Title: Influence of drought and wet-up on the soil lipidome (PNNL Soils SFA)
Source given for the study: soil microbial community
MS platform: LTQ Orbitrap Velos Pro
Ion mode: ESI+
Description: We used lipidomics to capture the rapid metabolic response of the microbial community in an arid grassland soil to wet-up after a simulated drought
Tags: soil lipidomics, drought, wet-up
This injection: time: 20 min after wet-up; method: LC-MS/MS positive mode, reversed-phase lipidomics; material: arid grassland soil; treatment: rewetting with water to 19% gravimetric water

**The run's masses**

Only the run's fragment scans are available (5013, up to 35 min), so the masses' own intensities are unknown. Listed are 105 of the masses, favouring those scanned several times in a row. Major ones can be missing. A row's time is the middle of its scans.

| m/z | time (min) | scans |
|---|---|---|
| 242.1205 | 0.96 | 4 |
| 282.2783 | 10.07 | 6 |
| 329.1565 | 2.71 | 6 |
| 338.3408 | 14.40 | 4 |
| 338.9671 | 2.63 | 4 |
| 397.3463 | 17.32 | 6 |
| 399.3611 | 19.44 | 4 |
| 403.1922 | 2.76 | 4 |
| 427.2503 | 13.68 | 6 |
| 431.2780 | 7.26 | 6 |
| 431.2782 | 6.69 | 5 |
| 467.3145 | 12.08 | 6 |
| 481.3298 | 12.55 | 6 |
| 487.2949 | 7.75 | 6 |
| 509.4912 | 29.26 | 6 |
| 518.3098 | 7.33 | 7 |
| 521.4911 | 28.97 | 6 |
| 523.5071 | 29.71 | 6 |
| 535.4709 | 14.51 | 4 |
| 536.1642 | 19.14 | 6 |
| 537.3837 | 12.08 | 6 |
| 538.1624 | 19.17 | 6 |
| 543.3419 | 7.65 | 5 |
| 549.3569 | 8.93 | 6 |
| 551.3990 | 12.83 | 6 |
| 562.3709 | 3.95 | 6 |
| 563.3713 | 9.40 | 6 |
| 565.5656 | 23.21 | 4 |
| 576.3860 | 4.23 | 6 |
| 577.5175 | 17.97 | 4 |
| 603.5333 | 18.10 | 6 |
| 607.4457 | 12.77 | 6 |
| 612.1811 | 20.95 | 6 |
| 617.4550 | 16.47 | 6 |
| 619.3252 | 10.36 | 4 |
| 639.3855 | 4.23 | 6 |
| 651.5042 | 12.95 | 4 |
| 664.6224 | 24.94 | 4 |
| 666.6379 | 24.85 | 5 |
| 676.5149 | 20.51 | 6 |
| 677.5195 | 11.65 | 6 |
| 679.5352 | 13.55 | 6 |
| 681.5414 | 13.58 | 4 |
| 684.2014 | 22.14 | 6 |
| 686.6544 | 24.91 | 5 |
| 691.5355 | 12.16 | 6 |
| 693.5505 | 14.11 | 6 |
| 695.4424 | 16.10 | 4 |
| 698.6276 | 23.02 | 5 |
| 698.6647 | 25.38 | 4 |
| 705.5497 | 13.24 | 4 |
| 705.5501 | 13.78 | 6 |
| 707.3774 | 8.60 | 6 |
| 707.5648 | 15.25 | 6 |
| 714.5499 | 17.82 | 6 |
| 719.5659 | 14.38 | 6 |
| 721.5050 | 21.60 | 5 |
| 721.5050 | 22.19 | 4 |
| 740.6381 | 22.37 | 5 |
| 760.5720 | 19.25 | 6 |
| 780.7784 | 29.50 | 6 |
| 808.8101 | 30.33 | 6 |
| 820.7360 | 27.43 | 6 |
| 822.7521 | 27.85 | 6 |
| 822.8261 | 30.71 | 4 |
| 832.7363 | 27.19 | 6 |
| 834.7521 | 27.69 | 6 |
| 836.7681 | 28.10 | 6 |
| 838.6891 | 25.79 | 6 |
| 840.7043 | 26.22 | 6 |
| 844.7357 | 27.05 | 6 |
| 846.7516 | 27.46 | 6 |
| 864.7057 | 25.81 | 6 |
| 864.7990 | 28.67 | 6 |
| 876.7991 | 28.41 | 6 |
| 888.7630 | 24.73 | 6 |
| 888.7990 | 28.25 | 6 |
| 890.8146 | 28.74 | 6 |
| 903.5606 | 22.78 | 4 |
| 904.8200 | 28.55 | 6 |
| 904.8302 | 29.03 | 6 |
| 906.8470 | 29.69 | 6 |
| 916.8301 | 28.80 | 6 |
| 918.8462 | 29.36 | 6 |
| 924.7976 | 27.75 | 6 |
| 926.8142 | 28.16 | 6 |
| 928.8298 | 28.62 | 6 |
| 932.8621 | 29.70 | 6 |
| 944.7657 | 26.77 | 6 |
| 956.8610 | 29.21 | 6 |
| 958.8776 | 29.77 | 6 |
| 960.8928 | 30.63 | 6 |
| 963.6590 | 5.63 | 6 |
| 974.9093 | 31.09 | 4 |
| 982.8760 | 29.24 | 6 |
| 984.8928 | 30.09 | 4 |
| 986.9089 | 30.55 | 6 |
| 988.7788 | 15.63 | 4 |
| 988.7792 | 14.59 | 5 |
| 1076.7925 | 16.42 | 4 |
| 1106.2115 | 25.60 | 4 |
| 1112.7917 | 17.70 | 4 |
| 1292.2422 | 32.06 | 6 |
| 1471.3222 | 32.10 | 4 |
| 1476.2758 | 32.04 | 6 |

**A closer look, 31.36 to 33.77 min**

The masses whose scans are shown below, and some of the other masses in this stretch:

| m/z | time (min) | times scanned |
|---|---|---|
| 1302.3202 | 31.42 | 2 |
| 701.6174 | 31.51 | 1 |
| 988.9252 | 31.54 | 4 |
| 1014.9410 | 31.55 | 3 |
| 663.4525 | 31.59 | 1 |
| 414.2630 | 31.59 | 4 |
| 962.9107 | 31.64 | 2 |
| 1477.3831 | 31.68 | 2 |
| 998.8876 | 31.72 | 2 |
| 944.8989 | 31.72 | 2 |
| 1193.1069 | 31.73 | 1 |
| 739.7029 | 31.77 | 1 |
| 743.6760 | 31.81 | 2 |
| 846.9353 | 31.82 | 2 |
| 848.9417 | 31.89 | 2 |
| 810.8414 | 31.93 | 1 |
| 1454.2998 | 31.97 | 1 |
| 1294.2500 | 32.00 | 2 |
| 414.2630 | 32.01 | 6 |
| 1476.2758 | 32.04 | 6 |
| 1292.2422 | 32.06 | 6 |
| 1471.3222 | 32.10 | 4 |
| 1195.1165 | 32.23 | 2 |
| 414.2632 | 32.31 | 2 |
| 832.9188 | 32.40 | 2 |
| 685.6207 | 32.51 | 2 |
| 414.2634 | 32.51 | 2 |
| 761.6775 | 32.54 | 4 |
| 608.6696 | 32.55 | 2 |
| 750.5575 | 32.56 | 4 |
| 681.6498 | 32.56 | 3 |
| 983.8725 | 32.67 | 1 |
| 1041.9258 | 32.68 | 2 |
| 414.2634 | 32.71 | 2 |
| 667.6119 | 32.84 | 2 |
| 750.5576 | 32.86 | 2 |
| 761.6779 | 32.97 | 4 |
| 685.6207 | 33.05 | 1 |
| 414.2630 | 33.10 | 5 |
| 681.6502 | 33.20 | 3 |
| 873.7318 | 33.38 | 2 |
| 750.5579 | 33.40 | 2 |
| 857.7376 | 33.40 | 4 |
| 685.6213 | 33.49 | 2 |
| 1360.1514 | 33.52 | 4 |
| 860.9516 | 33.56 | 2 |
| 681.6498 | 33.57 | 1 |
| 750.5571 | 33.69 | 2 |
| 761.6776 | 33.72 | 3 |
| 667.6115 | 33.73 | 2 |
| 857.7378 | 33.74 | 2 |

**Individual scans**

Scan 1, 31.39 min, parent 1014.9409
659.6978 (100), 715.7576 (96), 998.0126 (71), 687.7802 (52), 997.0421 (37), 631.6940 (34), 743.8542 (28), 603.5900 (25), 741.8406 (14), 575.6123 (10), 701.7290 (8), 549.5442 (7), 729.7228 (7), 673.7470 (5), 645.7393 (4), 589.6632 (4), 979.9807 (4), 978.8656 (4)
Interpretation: Tentative composition C65H124NO6+.

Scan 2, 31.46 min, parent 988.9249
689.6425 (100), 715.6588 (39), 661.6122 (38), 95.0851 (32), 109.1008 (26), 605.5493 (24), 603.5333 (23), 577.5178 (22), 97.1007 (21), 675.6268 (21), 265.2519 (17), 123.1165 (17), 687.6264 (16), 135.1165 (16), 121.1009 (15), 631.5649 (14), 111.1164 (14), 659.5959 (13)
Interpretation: [M+NH4]+ of TG 60:2, C63H118O6 (rule-based lipid annotation).
Peaks:
  95.0851 = C7H11+
  97.1007 = C7H13+
  109.1008 = C8H13+
  111.1164 = C8H15+
  121.1009 = C9H13+
  123.1165 = C9H15+
  135.1165 = C10H15+
  265.2519 = C18H33O+
  577.5178 = C37H69O4+
  603.5333 = C39H71O4+
  605.5493 = C39H73O4+
  631.5649 = C41H75O4+
  659.5959 = C43H79O4+
  661.6122 = C43H81O4+
  675.6268 = C44H83O4+
  687.6264 = C45H83O4+
  689.6425 = C45H85O4+
  715.6588 = C47H87O4+

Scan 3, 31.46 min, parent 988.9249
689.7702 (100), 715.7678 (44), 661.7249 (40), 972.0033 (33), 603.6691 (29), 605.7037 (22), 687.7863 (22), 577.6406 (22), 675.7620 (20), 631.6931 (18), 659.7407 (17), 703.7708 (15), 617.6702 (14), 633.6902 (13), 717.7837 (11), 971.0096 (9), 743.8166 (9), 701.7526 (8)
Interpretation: Tentative composition C63H122NO6+.

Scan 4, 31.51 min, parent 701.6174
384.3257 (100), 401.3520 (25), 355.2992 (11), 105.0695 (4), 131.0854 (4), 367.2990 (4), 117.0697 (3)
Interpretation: Tentatively CCCCCCC(O)CCCCCCCCCCC(=O)NCc1cccc(CNC(=O)CCCCCCCCCCC(O)CCCCCC)c1 or a related isomer (C44H80N2O4, [M+H]+). Class: Fatty Acyls.
Peaks:
  105.0695 = C8H9+
  131.0854 = C10H11+
  355.2992 = C25H39O+
  384.3257 = C26H42NO+
  401.3520 = C26H45N2O+

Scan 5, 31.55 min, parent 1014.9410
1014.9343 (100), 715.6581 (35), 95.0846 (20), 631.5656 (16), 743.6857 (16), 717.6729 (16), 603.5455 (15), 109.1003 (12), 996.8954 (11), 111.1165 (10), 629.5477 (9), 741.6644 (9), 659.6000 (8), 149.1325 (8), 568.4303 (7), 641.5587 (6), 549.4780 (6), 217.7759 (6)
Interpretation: Composition C65H124NO6+; not identified further. Class: Glycerolipids.
Peaks:
  95.0846 = C7H11+
  109.1003 = C8H13+
  111.1165 = C8H15+
  149.1325 = C11H17+
  629.5477 = C41H73O4+
  631.5656 = C41H75O4+
  715.6581 = C47H87O4+
  717.6729 = C47H89O4+
  741.6644 = C48H87NO4+•
  743.6857 = C49H91O4+
  1014.9343 = C65H124NO6+ precursor

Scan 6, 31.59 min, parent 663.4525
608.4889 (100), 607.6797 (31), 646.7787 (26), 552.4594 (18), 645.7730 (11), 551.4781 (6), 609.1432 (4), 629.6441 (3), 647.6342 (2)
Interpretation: Composition C42H64O4P+; not identified further. A better scan would help confirm this. Much of the strong signal is not assigned to this ion.

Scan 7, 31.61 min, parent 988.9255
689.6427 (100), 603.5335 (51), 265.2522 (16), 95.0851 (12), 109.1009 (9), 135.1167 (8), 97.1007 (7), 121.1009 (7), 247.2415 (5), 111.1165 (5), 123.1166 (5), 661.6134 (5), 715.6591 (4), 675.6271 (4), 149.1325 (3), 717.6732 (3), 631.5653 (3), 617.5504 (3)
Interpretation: Level 3: TG 60:2 | C63H118O6 | [M+NH4]+. Sum composition; the individual chains are not resolved.
Peaks:
  95.0851 = C7H11+
  97.1007 = C7H13+
  109.1009 = C8H13+
  111.1165 = C8H15+
  121.1009 = C9H13+
  123.1166 = C9H15+
  135.1167 = C10H15+
  247.2415 = C18H31+
  265.2522 = C18H33O+
  603.5335 = C39H71O4+
  661.6134 = C43H81O4+
  675.6271 = C44H83O4+
  689.6427 = C45H85O4+
  715.6591 = C47H87O4+

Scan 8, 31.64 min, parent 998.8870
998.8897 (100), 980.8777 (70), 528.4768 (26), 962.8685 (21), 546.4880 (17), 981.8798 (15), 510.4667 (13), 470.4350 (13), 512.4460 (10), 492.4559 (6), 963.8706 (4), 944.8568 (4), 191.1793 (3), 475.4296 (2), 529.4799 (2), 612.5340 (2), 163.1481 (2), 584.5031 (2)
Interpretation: Mass differences fit H2O to 980.8777, 2 H2O to 962.8685.

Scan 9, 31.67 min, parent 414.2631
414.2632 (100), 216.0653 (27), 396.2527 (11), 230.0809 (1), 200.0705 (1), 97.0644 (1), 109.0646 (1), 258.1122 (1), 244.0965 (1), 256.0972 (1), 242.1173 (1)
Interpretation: C25H36NO4+; most likely C25H35NO4 as [M+H]+. No structure assigned.
Peaks:
  216.0653 = C12H10NO3+
  230.0809 = C13H12NO3+
  396.2527 = C25H34NO3+ (loss of H2O)
  414.2632 = C25H36NO4+ precursor
Chance of each structure for C25H35NO4 [M+H]+:
  CCC(C)CC(C)CCC1CCCC(c2c(O)c(-c3ccc(O)cc3)c[nH]c2=O)O1: 0.21
  CCC(C)CC(C)CCC1CCCC(c2c(O)c(-c3ccccc3)cn(O)c2=O)O1 (in silico): 0.04
  something else: 0.75

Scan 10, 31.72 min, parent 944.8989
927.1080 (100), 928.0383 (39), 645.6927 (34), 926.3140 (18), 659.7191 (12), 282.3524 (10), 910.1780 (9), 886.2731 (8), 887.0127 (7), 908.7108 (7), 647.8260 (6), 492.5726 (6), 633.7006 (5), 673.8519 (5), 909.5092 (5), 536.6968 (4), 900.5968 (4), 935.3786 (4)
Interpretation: Tentative composition C61H118NO5+. A better scan would help confirm this.

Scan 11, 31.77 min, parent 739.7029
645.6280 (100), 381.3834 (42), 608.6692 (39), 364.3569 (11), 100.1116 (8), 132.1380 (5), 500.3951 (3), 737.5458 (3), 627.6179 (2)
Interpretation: Candidate ion formulas, none certain: C49H91N2O2+ 0.57. Under C49H91N2O2+: assigned product ions: 645.6280 C42H81N2O2+, 608.6692 C41H86NO+, 381.3834 C24H49N2O+, 364.3569 C24H46NO+, 132.1380 C7H18NO+, 100.1116 C6H14N+.

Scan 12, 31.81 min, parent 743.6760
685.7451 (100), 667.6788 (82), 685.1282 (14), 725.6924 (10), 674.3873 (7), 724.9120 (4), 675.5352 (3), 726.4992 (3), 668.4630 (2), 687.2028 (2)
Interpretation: Tentative composition C49H88N2NaO+. A better scan would help confirm this.

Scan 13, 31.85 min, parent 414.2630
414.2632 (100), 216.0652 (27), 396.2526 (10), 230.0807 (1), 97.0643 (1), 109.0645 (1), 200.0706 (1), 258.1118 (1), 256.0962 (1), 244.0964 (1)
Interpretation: C25H36NO4+; most likely C25H35NO4 as [M+H]+. No structure assigned.
Peaks:
  216.0652 = C12H10NO3+
  230.0807 = C13H12NO3+
  396.2526 = C25H34NO3+ (loss of H2O)
  414.2632 = C25H36NO4+ precursor
Chance of each structure for C25H35NO4 [M+H]+:
  CCC(C)CC(C)CCC1CCCC(c2c(O)c(-c3ccc(O)cc3)c[nH]c2=O)O1: 0.21
  CCC(C)CC(C)CCC1CCCC(c2c(O)c(-c3ccccc3)cn(O)c2=O)O1 (in silico): 0.04
  something else: 0.75

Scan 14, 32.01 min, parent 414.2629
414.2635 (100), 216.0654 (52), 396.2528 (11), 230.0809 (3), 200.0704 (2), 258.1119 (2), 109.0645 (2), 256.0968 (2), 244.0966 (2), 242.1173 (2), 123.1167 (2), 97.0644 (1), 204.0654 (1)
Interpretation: C25H36NO4+; most likely C25H35NO4 as [M+H]+. No structure assigned.
Peaks:
  200.0704 = C12H10NO2+
  216.0654 = C12H10NO3+
  230.0809 = C13H12NO3+
  396.2528 = C25H34NO3+ (loss of H2O)
  414.2635 = C25H36NO4+ precursor
Chance of each structure for C25H35NO4 [M+H]+:
  CCC(C)CC(C)CCC1CCCC(c2c(O)c(-c3ccc(O)cc3)c[nH]c2=O)O1: 0.21
  CCC(C)CC(C)CCC1CCCC(c2c(O)c(-c3ccccc3)cn(O)c2=O)O1 (in silico): 0.04
  something else: 0.75

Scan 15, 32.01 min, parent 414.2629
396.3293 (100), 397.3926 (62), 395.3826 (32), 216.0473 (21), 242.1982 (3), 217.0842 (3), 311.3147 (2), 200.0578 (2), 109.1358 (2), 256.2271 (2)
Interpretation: Composition C25H36NO4+; not identified further. A better scan would help confirm this. Much of the strong signal is not assigned to this ion.

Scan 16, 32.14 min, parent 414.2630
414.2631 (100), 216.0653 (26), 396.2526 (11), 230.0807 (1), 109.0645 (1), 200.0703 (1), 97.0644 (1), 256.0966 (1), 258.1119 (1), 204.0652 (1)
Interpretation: C25H36NO4+; most likely C25H35NO4 as [M+H]+. No structure assigned.
Peaks:
  216.0653 = C12H10NO3+
  230.0807 = C13H12NO3+
  396.2526 = C25H34NO3+ (loss of H2O)
  414.2631 = C25H36NO4+ precursor
Chance of each structure for C25H35NO4 [M+H]+:
  CCC(C)CC(C)CCC1CCCC(c2c(O)c(-c3ccc(O)cc3)c[nH]c2=O)O1: 0.21
  CCC(C)CC(C)CCC1CCCC(c2c(O)c(-c3ccccc3)cn(O)c2=O)O1 (in silico): 0.04
  something else: 0.75

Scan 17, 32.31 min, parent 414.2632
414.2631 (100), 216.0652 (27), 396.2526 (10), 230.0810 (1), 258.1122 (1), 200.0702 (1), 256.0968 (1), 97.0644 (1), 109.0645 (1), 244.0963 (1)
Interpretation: C25H36NO4+; most likely C25H35NO4 as [M+H]+. No structure assigned.
Peaks:
  216.0652 = C12H10NO3+
  230.0810 = C13H12NO3+
  396.2526 = C25H34NO3+ (loss of H2O)
  414.2631 = C25H36NO4+ precursor
Chance of each structure for C25H35NO4 [M+H]+:
  CCC(C)CC(C)CCC1CCCC(c2c(O)c(-c3ccc(O)cc3)c[nH]c2=O)O1: 0.21
  CCC(C)CC(C)CCC1CCCC(c2c(O)c(-c3ccccc3)cn(O)c2=O)O1 (in silico): 0.04
  something else: 0.75

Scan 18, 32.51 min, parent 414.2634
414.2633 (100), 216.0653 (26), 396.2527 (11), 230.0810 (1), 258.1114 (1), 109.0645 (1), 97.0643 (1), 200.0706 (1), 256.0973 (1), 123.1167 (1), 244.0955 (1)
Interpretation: C25H36NO4+; most likely C25H35NO4 as [M+H]+. No structure assigned.
Peaks:
  216.0653 = C12H10NO3+
  230.0810 = C13H12NO3+
  396.2527 = C25H34NO3+ (loss of H2O)
  414.2633 = C25H36NO4+ precursor
Chance of each structure for C25H35NO4 [M+H]+:
  CCC(C)CC(C)CCC1CCCC(c2c(O)c(-c3ccc(O)cc3)c[nH]c2=O)O1: 0.21
  CCC(C)CC(C)CCC1CCCC(c2c(O)c(-c3ccccc3)cn(O)c2=O)O1 (in silico): 0.04
  something else: 0.75

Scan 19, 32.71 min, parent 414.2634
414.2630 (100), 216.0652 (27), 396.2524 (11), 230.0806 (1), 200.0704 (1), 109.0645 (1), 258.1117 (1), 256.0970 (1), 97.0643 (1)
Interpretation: C25H36NO4+; most likely C25H35NO4 as [M+H]+. No structure assigned.
Peaks:
  216.0652 = C12H10NO3+
  230.0806 = C13H12NO3+
  396.2524 = C25H34NO3+ (loss of H2O)
  414.2630 = C25H36NO4+ precursor
Chance of each structure for C25H35NO4 [M+H]+:
  CCC(C)CC(C)CCC1CCCC(c2c(O)c(-c3ccc(O)cc3)c[nH]c2=O)O1: 0.21
  CCC(C)CC(C)CCC1CCCC(c2c(O)c(-c3ccccc3)cn(O)c2=O)O1 (in silico): 0.04
  something else: 0.75

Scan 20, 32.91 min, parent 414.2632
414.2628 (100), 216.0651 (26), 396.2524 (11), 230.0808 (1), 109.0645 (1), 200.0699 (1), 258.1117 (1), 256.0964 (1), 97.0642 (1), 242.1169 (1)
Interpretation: C25H36NO4+; most likely C25H35NO4 as [M+H]+. No structure assigned.
Peaks:
  216.0651 = C12H10NO3+
  230.0808 = C13H12NO3+
  396.2524 = C25H34NO3+ (loss of H2O)
  414.2628 = C25H36NO4+ precursor
Chance of each structure for C25H35NO4 [M+H]+:
  CCC(C)CC(C)CCC1CCCC(c2c(O)c(-c3ccc(O)cc3)c[nH]c2=O)O1: 0.21
  CCC(C)CC(C)CCC1CCCC(c2c(O)c(-c3ccccc3)cn(O)c2=O)O1 (in silico): 0.04
  something else: 0.75

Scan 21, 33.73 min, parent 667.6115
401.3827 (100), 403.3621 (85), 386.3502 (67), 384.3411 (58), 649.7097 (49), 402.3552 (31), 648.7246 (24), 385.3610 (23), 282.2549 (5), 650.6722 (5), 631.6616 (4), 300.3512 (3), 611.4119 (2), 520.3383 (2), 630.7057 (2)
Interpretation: Tentative composition C44H79N2O2+. A better scan would help confirm this. Much of the strong signal is not assigned to this ion.

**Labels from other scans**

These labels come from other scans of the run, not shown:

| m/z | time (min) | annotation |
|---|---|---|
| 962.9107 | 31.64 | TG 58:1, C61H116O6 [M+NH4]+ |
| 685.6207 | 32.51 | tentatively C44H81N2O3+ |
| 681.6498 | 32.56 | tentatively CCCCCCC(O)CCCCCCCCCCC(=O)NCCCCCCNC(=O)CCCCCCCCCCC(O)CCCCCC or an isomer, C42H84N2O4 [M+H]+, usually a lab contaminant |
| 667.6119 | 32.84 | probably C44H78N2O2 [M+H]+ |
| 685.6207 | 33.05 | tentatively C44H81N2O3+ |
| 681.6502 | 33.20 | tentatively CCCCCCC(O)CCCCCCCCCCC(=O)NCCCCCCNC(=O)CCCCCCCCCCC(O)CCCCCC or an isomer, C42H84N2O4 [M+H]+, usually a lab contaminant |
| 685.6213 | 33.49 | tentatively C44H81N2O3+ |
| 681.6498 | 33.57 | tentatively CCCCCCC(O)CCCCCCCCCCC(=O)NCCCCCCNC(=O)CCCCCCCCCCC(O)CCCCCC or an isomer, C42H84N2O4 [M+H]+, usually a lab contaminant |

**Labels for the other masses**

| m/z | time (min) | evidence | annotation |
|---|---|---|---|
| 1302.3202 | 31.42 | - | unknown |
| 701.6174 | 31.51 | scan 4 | tentatively CCCCCCC(O)CCCCCCCCCCC(=O)NCc1cccc(CNC(=O)CCCCCCCCCCC(O)CCCCCC)c1 or an isomer, C44H80N2O4 [M+H]+, usually a lab contaminant |
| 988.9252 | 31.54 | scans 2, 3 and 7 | TG 60:2, C63H118O6 [M+NH4]+ |
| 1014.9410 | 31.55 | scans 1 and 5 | tentatively C65H124NO6+ |
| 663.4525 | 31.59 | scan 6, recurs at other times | probably C42H64O4P+ (the spectrum may be mixed) (perhaps background, or a peak's tail) |
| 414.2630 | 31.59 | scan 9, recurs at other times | probably C25H35NO4 [M+H]+ (perhaps background, or a peak's tail) |
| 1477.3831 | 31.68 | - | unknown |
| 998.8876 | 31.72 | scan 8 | unknown |
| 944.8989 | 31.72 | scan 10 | tentatively C61H118NO5+ |
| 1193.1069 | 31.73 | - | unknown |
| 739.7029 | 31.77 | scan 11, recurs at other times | unknown (perhaps background, or a peak's tail) |
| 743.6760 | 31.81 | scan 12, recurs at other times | tentatively C49H88N2NaO+ (perhaps background, or a peak's tail) |
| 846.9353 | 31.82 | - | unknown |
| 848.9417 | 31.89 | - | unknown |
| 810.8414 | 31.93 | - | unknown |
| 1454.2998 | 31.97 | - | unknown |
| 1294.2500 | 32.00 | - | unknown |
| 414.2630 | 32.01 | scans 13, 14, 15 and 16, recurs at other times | probably C25H35NO4 [M+H]+ (perhaps background, or a peak's tail) |
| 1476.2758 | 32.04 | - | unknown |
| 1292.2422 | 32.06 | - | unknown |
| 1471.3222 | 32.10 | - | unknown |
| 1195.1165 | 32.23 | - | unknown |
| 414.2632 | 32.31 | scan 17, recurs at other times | probably C25H35NO4 [M+H]+ (perhaps background, or a peak's tail) |
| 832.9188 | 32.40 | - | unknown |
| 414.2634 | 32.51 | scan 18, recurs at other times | probably C25H35NO4 [M+H]+ (perhaps background, or a peak's tail) |
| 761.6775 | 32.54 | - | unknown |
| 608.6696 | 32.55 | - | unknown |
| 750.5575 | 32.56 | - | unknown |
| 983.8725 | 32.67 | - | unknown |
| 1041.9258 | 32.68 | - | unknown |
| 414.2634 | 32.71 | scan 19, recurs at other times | probably C25H35NO4 [M+H]+ (perhaps background, or a peak's tail) |
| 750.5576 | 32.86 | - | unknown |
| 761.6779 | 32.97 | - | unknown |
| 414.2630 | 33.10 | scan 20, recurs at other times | probably C25H35NO4 [M+H]+ (perhaps background, or a peak's tail) |
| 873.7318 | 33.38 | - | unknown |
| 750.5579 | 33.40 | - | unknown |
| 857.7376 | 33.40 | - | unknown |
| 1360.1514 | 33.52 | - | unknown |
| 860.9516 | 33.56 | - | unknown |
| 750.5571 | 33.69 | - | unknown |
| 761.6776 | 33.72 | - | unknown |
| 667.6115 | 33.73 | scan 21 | tentatively C44H79N2O2+ (the spectrum may be mixed) |
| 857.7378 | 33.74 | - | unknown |